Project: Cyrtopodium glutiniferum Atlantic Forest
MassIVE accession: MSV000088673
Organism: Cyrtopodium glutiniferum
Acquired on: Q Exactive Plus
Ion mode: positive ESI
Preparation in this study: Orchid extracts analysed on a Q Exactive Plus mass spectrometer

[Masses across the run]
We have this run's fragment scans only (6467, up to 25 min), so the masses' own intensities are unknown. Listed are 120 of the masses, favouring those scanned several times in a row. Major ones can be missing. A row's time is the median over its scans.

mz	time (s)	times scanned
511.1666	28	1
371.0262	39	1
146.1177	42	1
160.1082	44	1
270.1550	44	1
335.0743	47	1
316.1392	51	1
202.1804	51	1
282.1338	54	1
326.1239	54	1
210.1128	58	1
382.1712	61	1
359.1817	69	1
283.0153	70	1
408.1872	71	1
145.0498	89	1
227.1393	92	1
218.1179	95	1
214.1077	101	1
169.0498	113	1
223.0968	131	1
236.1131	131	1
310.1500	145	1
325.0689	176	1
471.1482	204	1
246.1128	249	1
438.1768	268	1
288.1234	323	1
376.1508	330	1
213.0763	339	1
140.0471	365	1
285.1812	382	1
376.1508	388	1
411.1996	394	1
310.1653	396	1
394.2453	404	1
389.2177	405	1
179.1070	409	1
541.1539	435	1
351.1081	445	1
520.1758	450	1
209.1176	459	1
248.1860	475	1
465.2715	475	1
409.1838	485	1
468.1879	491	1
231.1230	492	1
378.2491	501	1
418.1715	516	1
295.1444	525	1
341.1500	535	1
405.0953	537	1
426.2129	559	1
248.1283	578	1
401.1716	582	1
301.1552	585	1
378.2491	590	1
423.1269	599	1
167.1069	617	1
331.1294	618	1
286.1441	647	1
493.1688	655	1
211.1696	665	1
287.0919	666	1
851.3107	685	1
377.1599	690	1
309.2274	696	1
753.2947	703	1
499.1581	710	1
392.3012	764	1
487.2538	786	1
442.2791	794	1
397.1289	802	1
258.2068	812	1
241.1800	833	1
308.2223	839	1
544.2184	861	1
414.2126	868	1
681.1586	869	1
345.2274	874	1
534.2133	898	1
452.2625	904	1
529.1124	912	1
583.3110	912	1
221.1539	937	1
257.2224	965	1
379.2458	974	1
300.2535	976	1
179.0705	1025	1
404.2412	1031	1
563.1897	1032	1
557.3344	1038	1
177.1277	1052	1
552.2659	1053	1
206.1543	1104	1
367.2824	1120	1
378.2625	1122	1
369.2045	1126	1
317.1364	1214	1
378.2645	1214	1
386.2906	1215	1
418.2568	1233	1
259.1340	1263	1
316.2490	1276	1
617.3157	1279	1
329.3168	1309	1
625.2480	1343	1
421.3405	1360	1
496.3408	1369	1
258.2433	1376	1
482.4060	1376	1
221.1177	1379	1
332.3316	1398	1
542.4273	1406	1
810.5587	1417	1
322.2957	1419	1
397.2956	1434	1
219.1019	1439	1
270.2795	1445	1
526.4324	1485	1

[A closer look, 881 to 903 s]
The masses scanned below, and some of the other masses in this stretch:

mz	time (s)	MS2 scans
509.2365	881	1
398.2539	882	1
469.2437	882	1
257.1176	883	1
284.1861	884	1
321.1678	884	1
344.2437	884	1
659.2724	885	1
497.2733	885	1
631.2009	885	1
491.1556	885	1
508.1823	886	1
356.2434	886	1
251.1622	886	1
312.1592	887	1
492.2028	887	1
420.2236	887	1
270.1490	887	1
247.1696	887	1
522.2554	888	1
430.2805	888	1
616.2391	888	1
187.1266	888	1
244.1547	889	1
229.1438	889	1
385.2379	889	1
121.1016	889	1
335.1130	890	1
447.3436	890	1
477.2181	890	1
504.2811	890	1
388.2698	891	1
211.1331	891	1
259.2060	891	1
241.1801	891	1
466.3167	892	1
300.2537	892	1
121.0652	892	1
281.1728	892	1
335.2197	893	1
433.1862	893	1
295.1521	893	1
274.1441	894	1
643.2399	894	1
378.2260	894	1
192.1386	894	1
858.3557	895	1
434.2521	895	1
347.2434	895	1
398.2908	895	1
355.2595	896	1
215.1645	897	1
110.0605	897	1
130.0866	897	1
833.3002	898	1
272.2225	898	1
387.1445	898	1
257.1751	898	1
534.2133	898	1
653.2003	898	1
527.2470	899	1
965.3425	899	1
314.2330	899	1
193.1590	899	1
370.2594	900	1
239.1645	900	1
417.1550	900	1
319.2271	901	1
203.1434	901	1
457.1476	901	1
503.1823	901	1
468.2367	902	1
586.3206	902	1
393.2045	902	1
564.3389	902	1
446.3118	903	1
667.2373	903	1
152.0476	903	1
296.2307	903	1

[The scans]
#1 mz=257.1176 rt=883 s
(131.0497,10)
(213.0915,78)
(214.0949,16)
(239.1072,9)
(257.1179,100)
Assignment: Composition C16H17O3+; not identified further. (p = 1.00).
Assigned peaks:
131.0497 C9H7O+
213.0915 C14H13O2+
239.1072 C16H15O2+
257.1179 C16H17O3+ (precursor)

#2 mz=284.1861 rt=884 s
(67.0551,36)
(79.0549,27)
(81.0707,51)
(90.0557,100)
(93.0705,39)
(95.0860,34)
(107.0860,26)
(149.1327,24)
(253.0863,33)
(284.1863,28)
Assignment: Composition C15H26NO4+; not identified further. (p = 1.00).
Assigned peaks:
67.0551 C5H7+
79.0549 C6H7+
81.0707 C6H9+
90.0557 C3H8NO2+
93.0705 C7H9+
95.0860 C7H11+
107.0860 C8H11+
149.1327 C11H17+
284.1863 C15H26NO4+ (precursor)

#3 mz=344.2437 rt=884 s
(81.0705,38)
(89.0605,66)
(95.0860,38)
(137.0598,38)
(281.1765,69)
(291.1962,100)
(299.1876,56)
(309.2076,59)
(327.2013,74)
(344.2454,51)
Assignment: Ion C18H34NO5+, likely [M+NH4]+ of C18H30O5; structure open. (p = 0.94).
Assigned peaks:
81.0705 C6H9+
95.0860 C7H11+
137.0598 C8H9O2+
281.1765 C16H25O4+
291.1962 C18H27O3+
299.1876 C16H27O5+
309.2076 C18H29O4+
344.2454 C18H34NO5+ (precursor)

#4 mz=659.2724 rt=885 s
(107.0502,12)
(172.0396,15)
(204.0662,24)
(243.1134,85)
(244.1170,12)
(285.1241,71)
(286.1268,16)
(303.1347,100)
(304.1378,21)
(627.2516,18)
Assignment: Ion C35H39N4O9+, likely [M+H]+ of C35H38N4O9; structure open. (p = 0.93).
Possible structures for C35H38N4O9 [M+H]+ (probability):
0.10 COC(=O)C1C(=O)c2c([nH]c(Cc3[nH]c(C=O)c(C)c3CCO)c2C)C1c1[nH]c(C=C2NC(=O)C(C3CO3)=C2C)c(C)c1CCC(=O)O (in silico)
0.90 other
Assigned peaks:
107.0502 C7H7O+
172.0396 C10H6NO2+
204.0662 C11H10NO3+
243.1134 C14H15N2O2+
285.1241 C16H17N2O3+
303.1347 C16H19N2O4+

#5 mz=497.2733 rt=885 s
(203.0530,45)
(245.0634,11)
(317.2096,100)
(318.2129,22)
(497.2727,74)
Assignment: Ion C24H42NaO9+, likely [M+Na]+ of C24H42O9; structure open. (p = 0.97).
Assigned peaks:
203.0530 C6H12NaO6+
245.0634 C8H14NaO7+
317.2096 C18H30NaO3+
497.2727 C24H42NaO9+ (precursor)

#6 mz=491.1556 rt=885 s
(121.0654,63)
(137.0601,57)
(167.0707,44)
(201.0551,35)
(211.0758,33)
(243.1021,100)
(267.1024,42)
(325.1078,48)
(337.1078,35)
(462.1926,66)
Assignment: Ion C24H27O11+, likely [M+H]+ of C24H26O11; structure open. (p = 0.92).
Assigned peaks:
121.0654 C8H9O+
137.0601 C8H9O2+
167.0707 C9H11O3+
201.0551 C12H9O3+
211.0758 C14H11O2+
243.1021 C15H15O3+
267.1024 C17H15O3+
325.1078 C19H17O5+
337.1078 C20H17O5+

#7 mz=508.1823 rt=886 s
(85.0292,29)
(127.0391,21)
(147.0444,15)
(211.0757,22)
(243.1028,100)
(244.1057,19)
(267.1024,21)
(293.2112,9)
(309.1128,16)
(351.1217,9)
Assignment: Ion C24H30NO11+, likely [M+NH4]+ of C24H26O11; structure open. (p = 0.96).
Assigned peaks:
85.0292 C4H5O2+
127.0391 C6H7O3+
147.0444 C9H7O2+
211.0757 C14H11O2+
243.1028 C15H15O3+
267.1024 C17H15O3+
309.1128 C19H17O4+

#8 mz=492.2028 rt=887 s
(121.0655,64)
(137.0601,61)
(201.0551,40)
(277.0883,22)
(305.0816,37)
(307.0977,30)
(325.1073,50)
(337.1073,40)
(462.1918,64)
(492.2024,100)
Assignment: Composition C28H30NO7+; not identified further. (p = 0.99).
Assigned peaks:
121.0655 C8H9O+
137.0601 C8H9O2+
201.0551 C12H9O3+
277.0883 C18H13O3+
305.0816 C19H13O4+
307.0977 C19H15O4+
492.2024 C28H30NO7+ (precursor)

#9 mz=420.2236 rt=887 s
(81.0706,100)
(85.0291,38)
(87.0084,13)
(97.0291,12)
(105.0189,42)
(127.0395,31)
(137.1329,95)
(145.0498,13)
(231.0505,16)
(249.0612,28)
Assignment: Ion C19H34NO9+, likely [M+NH4]+ of C19H30O9; structure open. (p = 0.97).
Possible structures for C19H30O9 [M+NH4]+ (probability):
0.44 C=CC(C)(CCC=C(C)C)OC1OC(COC(=O)CC(=O)O)C(O)C(O)C1O
0.33 CC(C)=CCCC(C)=CCOC1OC(COC(=O)CC(=O)O)C(O)C(O)C1O
0.23 other
Assigned peaks:
81.0706 C6H9+
85.0291 C4H5O2+
87.0084 C3H3O3+
97.0291 C5H5O2+
105.0189 C3H5O4+
127.0395 C6H7O3+
137.1329 C10H17+
145.0498 C6H9O4+
231.0505 C9H11O7+
249.0612 C9H13O8+

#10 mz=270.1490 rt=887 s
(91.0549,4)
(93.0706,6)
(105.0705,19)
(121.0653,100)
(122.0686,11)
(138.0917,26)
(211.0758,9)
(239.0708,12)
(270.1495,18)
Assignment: FA 9:4 amide of tyramine, C17H19NO2, [M+H]+ (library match).
Assigned peaks:
91.0549 C7H7+
93.0706 C7H9+
105.0705 C8H9+
121.0653 C8H9O+
138.0917 C8H12NO+
270.1495 C17H20NO2+ (precursor)

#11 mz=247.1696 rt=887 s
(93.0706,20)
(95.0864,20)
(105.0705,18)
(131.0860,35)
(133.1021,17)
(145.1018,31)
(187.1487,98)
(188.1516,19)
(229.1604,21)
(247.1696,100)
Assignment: Composition C16H23O2+; not identified further. (p = 1.00).
Assigned peaks:
93.0706 C7H9+
95.0864 C7H11+
105.0705 C8H9+
131.0860 C10H11+
133.1021 C10H13+
145.1018 C11H13+
187.1487 C14H19+
229.1604 C16H21O+
247.1696 C16H23O2+ (precursor)

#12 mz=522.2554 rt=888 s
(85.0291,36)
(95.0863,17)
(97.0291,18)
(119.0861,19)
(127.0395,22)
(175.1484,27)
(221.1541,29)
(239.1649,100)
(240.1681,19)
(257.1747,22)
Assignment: Ion C23H40NO12+, likely [M+NH4]+ of C23H36O12; structure open. (p = 0.99).
Assigned peaks:
85.0291 C4H5O2+
95.0863 C7H11+
97.0291 C5H5O2+
119.0861 C9H11+
127.0395 C6H7O3+
175.1484 C13H19+
221.1541 C14H21O2+
239.1649 C14H23O3+

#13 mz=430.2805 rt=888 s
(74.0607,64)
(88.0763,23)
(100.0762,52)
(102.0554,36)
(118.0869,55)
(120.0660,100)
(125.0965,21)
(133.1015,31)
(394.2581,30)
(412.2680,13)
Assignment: Ion C22H40NO7+, likely [M+H]+ of C22H39NO7; structure open. (p = 0.92).
Assigned peaks:
74.0607 C3H8NO+
88.0763 C4H10NO+
100.0762 C5H10NO+
102.0554 C4H8NO2+
118.0869 C5H12NO2+
120.0660 C4H10NO3+
125.0965 C8H13O+
133.1015 C10H13+

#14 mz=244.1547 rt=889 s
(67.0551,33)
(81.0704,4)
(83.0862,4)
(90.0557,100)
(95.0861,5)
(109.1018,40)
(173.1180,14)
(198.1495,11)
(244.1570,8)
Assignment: Composition C12H22NO4+; not identified further. (p = 1.00).
Assigned peaks:
67.0551 C5H7+
81.0704 C6H9+
83.0862 C6H11+
90.0557 C3H8NO2+
95.0861 C7H11+
109.1018 C8H13+
173.1180 C9H17O3+
198.1495 C11H20NO2+
244.1570 C12H22NO4+ (precursor)

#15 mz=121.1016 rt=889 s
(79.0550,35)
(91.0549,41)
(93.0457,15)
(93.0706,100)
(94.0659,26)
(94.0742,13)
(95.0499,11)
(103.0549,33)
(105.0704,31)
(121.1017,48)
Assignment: Composition C9H13+; not identified further. (p = 0.96).
Assigned peaks:
79.0550 C6H7+
91.0549 C7H7+
93.0706 C7H9+
105.0704 C8H9+
121.1017 C9H13+ (precursor)

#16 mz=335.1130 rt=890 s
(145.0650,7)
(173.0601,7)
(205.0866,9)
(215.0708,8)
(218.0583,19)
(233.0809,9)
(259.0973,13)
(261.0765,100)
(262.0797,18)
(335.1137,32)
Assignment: Ion C17H19O7+, likely [M+H]+ of C17H18O7; structure open. (p = 0.76).
Assigned peaks:
145.0650 C10H9O+
173.0601 C11H9O2+
205.0866 C12H13O3+
215.0708 C13H11O3+
218.0583 C12H10O4+•
259.0973 C15H15O4+
261.0765 C14H13O5+
335.1137 C17H19O7+ (precursor)

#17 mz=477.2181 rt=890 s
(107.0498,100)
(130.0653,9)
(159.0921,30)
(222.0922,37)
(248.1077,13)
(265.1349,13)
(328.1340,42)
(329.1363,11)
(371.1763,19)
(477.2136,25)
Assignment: Ion C31H29N2O3+, likely [M+H]+ of C31H28N2O3; structure open. (p = 0.91).
Assigned peaks:
107.0498 C7H7O+
130.0653 C9H8N+
159.0921 C10H11N2+
222.0922 C15H12NO+
248.1077 C17H14NO+
265.1349 C17H17N2O+
328.1340 C22H18NO2+
371.1763 C24H23N2O2+

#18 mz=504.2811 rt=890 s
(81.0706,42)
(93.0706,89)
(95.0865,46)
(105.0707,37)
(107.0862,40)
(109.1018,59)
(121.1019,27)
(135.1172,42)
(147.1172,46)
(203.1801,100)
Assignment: Ion C24H42NO10+, likely [M+NH4]+ of C24H38O10; structure open. (p = 0.95).
Assigned peaks:
81.0706 C6H9+
93.0706 C7H9+
95.0865 C7H11+
105.0707 C8H9+
107.0862 C8H11+
109.1018 C8H13+
121.1019 C9H13+
135.1172 C10H15+
147.1172 C11H15+
203.1801 C15H23+

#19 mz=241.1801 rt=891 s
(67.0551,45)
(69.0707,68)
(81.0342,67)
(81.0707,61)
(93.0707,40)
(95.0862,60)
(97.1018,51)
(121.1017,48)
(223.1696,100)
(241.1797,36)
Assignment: Composition C14H25O3+; not identified further. (p = 0.99).
Assigned peaks:
67.0551 C5H7+
69.0707 C5H9+
81.0342 C5H5O+
81.0707 C6H9+
93.0707 C7H9+
95.0862 C7H11+
97.1018 C7H13+
121.1017 C9H13+
223.1696 C14H23O2+
241.1797 C14H25O3+ (precursor)

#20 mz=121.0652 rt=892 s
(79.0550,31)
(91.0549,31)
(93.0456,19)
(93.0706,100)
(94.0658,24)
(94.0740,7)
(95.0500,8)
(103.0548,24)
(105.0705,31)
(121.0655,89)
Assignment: Composition C8H9O+; not identified further. (p = 1.00).
Assigned peaks:
79.0550 C6H7+
91.0549 C7H7+
93.0706 C7H9+
95.0500 C6H7O+
103.0548 C8H7+
121.0655 C8H9O+ (precursor)

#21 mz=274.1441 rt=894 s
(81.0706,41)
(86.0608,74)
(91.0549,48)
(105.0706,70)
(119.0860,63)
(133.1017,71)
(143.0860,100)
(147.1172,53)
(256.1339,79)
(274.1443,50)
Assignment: Composition C16H20NO3+; not identified further. (p = 0.99).
Assigned peaks:
81.0706 C6H9+
86.0608 C4H8NO+
91.0549 C7H7+
105.0706 C8H9+
119.0860 C9H11+
133.1017 C10H13+
143.0860 C11H11+
147.1172 C11H15+
256.1339 C16H18NO2+
274.1443 C16H20NO3+ (precursor)

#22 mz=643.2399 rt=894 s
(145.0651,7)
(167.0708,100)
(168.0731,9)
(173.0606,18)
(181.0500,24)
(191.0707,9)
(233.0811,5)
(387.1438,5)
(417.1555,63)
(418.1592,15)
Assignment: Ion C33H39O13+, likely [M+H]+ of C33H38O13; structure open. (p = 0.91).
Assigned peaks:
145.0651 C10H9O+
167.0708 C9H11O3+
173.0606 C11H9O2+
181.0500 C9H9O4+
191.0707 C11H11O3+
233.0811 C13H13O4+
417.1555 C22H25O8+

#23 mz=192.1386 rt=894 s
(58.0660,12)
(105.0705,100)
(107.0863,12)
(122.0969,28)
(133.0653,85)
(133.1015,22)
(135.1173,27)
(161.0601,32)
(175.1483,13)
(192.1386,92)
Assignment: Composition C12H18NO+; not identified further. (p = 0.99).
Assigned peaks:
58.0660 C3H8N+
105.0705 C8H9+
107.0863 C8H11+
122.0969 C8H12N+
133.0653 C9H9O+
133.1015 C10H13+
135.1173 C10H15+
192.1386 C12H18NO+ (precursor)

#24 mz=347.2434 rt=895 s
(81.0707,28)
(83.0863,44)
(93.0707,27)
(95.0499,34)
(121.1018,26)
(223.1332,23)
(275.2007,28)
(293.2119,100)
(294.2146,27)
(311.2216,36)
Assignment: Ion C18H35O6+, likely [M+H]+ of C18H34O6; structure open. (p = 0.98).
Assigned peaks:
81.0707 C6H9+
83.0863 C6H11+
93.0707 C7H9+
95.0499 C6H7O+
121.1018 C9H13+
293.2119 C18H29O3+

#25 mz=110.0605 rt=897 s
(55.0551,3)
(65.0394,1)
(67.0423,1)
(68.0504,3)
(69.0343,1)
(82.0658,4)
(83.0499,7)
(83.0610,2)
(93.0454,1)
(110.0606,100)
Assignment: Composition C6H8NO+; not identified further. (p = 0.95).
Assigned peaks:
55.0551 C4H7+
65.0394 C5H5+
68.0504 C4H6N+
69.0343 C4H5O+
82.0658 C5H8N+
83.0499 C5H7O+
110.0606 C6H8NO+ (precursor)

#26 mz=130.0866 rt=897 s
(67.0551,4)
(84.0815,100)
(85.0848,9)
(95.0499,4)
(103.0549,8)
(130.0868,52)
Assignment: Ion C6H12NO2+, likely [M+H]+ of C6H11NO2; structure open. (p = 0.91).
Assigned peaks:
67.0551 C5H7+
84.0815 C5H10N+
95.0499 C6H7O+
130.0868 C6H12NO2+ (precursor)

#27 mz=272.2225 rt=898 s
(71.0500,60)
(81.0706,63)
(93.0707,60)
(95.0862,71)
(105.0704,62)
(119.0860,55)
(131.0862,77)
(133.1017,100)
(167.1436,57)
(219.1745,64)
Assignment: Ion C15H30NO3+, likely [M+NH4]+ of C15H26O3; structure open. (p = 0.95).
Assigned peaks:
71.0500 C4H7O+
81.0706 C6H9+
93.0707 C7H9+
95.0862 C7H11+
105.0704 C8H9+
119.0860 C9H11+
131.0862 C10H11+
133.1017 C10H13+
167.1436 C11H19O+
219.1745 C15H23O+

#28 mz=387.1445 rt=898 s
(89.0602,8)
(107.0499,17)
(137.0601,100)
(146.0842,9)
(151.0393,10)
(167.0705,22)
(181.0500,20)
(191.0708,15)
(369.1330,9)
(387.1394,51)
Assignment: Fragments with one fitting formula: 151.0393 C8H7O3+, 107.0499 C7H7O+, 89.0602 C4H9O2+.

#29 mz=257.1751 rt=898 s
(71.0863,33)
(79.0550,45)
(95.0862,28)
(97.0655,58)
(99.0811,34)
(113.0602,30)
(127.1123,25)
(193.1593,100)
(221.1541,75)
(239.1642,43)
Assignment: Ion C14H25O4+, likely [M+H]+ of C14H24O4; structure open. (p = 0.92).
Assigned peaks:
71.0863 C5H11+
79.0550 C6H7+
95.0862 C7H11+
97.0655 C6H9O+
99.0811 C6H11O+
113.0602 C6H9O2+
127.1123 C8H15O+
193.1593 C13H21O+
221.1541 C14H21O2+

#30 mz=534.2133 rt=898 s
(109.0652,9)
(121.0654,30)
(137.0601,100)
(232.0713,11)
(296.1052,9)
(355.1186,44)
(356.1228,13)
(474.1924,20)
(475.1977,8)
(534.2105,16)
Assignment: Ion C30H32NO8+, likely [M+H]+ of C30H31NO8; structure open. (p = 0.96).
Assigned peaks:
109.0652 C7H9O+
121.0654 C8H9O+
137.0601 C8H9O2+
355.1186 C20H19O6+
474.1924 C28H28NO6+
534.2105 C30H32NO8+ (precursor)

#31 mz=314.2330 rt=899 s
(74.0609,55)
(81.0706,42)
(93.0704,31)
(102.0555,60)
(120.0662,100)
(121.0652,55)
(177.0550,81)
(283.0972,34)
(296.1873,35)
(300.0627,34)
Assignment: Composition C17H32NO4+; not identified further. (p = 0.97).
Assigned peaks:
74.0609 C3H8NO+
81.0706 C6H9+
93.0704 C7H9+
102.0555 C4H8NO2+
120.0662 C4H10NO3+
121.0652 C8H9O+

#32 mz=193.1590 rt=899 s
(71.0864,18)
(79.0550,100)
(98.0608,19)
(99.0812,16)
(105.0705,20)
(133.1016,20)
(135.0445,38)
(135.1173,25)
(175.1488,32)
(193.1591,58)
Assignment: Composition C13H21O+; not identified further. (p = 1.00).
Assigned peaks:
71.0864 C5H11+
79.0550 C6H7+
99.0812 C6H11O+
105.0705 C8H9+
133.1016 C10H13+
135.1173 C10H15+
175.1488 C13H19+
193.1591 C13H21O+ (precursor)

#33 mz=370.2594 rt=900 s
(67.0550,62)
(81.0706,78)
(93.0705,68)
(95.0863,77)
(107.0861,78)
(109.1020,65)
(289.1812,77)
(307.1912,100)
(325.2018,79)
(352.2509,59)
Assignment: Composition C20H36NO5+; not identified further. (p = 0.99).
Assigned peaks:
67.0550 C5H7+
81.0706 C6H9+
93.0705 C7H9+
95.0863 C7H11+
107.0861 C8H11+
109.1020 C8H13+
289.1812 C18H25O3+
307.1912 C18H27O4+
325.2018 C18H29O5+
352.2509 C20H34NO4+

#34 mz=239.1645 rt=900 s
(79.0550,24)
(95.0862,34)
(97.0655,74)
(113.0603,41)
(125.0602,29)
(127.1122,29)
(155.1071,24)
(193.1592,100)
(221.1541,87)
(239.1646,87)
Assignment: Composition C14H23O3+; not identified further. (p = 1.00).
Assigned peaks:
79.0550 C6H7+
95.0862 C7H11+
97.0655 C6H9O+
113.0603 C6H9O2+
125.0602 C7H9O2+
127.1122 C8H15O+
155.1071 C9H15O2+
193.1592 C13H21O+
221.1541 C14H21O2+
239.1646 C14H23O3+ (precursor)

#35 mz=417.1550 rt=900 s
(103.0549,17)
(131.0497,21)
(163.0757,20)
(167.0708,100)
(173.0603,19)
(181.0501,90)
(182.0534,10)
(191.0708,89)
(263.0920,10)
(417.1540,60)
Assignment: Composition C22H25O8+; not identified further. (p = 1.00).
Assigned peaks:
103.0549 C8H7+
131.0497 C9H7O+
163.0757 C10H11O2+
167.0708 C9H11O3+
173.0603 C11H9O2+
181.0501 C9H9O4+
191.0708 C11H11O3+
263.0920 C14H15O5+
417.1540 C22H25O8+ (precursor)

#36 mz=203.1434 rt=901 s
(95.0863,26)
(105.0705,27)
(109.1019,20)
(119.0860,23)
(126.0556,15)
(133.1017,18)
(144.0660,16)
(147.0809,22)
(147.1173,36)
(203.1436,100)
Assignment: Composition C14H19O+; not identified further. (p = 0.99).
Assigned peaks:
95.0863 C7H11+
105.0705 C8H9+
109.1019 C8H13+
119.0860 C9H11+
133.1017 C10H13+
147.0809 C10H11O+
147.1173 C11H15+
203.1436 C14H19O+ (precursor)

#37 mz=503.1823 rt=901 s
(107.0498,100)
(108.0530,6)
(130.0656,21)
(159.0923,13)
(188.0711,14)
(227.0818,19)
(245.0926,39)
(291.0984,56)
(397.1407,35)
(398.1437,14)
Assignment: Ion C28H27N2O7+, likely [M+H]+ of C28H26N2O7; structure open. (p = 0.97).
Assigned peaks:
107.0498 C7H7O+
130.0656 C9H8N+
159.0923 C10H11N2+
188.0711 C11H10NO2+
227.0818 C13H11N2O2+
245.0926 C13H13N2O3+
291.0984 C14H15N2O5+
397.1407 C21H21N2O6+

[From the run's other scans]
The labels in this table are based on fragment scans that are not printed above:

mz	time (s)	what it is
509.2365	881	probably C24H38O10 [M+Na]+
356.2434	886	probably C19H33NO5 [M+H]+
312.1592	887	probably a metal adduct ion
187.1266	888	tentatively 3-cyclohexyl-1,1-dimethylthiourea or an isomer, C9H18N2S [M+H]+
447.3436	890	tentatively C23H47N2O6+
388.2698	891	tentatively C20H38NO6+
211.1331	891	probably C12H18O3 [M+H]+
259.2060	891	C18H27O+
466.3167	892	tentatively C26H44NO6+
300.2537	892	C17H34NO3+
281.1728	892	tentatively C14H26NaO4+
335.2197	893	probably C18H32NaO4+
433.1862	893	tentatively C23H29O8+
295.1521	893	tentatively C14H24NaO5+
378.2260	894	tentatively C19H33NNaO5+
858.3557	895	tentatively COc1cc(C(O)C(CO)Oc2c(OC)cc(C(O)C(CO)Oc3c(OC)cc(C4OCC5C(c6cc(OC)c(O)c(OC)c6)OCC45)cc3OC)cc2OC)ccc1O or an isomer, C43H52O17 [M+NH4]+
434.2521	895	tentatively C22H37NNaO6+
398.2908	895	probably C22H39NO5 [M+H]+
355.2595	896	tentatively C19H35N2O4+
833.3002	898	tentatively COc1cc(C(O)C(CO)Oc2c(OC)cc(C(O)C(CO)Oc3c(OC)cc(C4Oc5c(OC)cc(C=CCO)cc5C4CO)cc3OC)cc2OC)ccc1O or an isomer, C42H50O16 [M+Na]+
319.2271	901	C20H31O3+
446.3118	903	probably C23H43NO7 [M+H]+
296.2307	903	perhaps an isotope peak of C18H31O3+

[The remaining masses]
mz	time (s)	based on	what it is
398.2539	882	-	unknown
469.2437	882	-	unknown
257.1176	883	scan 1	C16H17O3+
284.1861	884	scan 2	C15H26NO4+
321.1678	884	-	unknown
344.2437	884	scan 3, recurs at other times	probably C18H30O5 [M+NH4]+ (perhaps background, or a peak's tail)
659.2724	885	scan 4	probably C35H38N4O9 [M+H]+
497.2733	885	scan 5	probably C24H42O9 [M+Na]+
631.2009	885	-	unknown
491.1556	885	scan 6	probably C24H26O11 [M+H]+
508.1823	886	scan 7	probably C24H26O11 [M+NH4]+
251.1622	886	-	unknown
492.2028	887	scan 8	C28H30NO7+
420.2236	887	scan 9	probably C19H30O9 [M+NH4]+
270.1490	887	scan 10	putatively FA 9:4 amide of tyramine, C17H19NO2 [M+H]+
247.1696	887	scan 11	C16H23O2+
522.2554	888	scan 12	probably C23H36O12 [M+NH4]+
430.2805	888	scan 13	probably C22H39NO7 [M+H]+
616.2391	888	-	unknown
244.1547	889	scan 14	C12H22NO4+
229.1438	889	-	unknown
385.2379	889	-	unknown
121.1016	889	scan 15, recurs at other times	C9H13+ (perhaps background, or a peak's tail)
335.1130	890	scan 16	probably C17H18O7 [M+H]+
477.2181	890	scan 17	probably C31H28N2O3 [M+H]+
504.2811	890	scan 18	probably C24H38O10 [M+NH4]+
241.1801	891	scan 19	C14H25O3+
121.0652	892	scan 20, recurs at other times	C8H9O+ (perhaps background, or a peak's tail)
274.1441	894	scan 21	C16H20NO3+
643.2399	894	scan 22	probably C33H38O13 [M+H]+
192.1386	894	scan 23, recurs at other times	C12H18NO+ (perhaps background, or a peak's tail)
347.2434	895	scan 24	probably C18H34O6 [M+H]+
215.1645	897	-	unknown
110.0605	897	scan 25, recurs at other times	C6H8NO+ (perhaps background, or a peak's tail)
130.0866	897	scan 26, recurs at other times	probably C6H11NO2 [M+H]+ (perhaps background, or a peak's tail)
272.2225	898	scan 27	probably C15H26O3 [M+NH4]+
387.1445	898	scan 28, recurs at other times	unknown (perhaps background, or a peak's tail)
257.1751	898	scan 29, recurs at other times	probably C14H24O4 [M+H]+ (perhaps background, or a peak's tail)
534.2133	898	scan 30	probably C30H31NO8 [M+H]+
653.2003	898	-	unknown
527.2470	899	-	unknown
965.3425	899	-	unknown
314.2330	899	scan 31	C17H32NO4+
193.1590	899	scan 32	C13H21O+
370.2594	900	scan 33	C20H36NO5+
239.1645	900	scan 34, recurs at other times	C14H23O3+ (perhaps background, or a peak's tail)
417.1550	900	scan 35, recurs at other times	C22H25O8+ (perhaps background, or a peak's tail)
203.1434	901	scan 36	C14H19O+
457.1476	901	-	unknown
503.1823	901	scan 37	probably C28H26N2O7 [M+H]+
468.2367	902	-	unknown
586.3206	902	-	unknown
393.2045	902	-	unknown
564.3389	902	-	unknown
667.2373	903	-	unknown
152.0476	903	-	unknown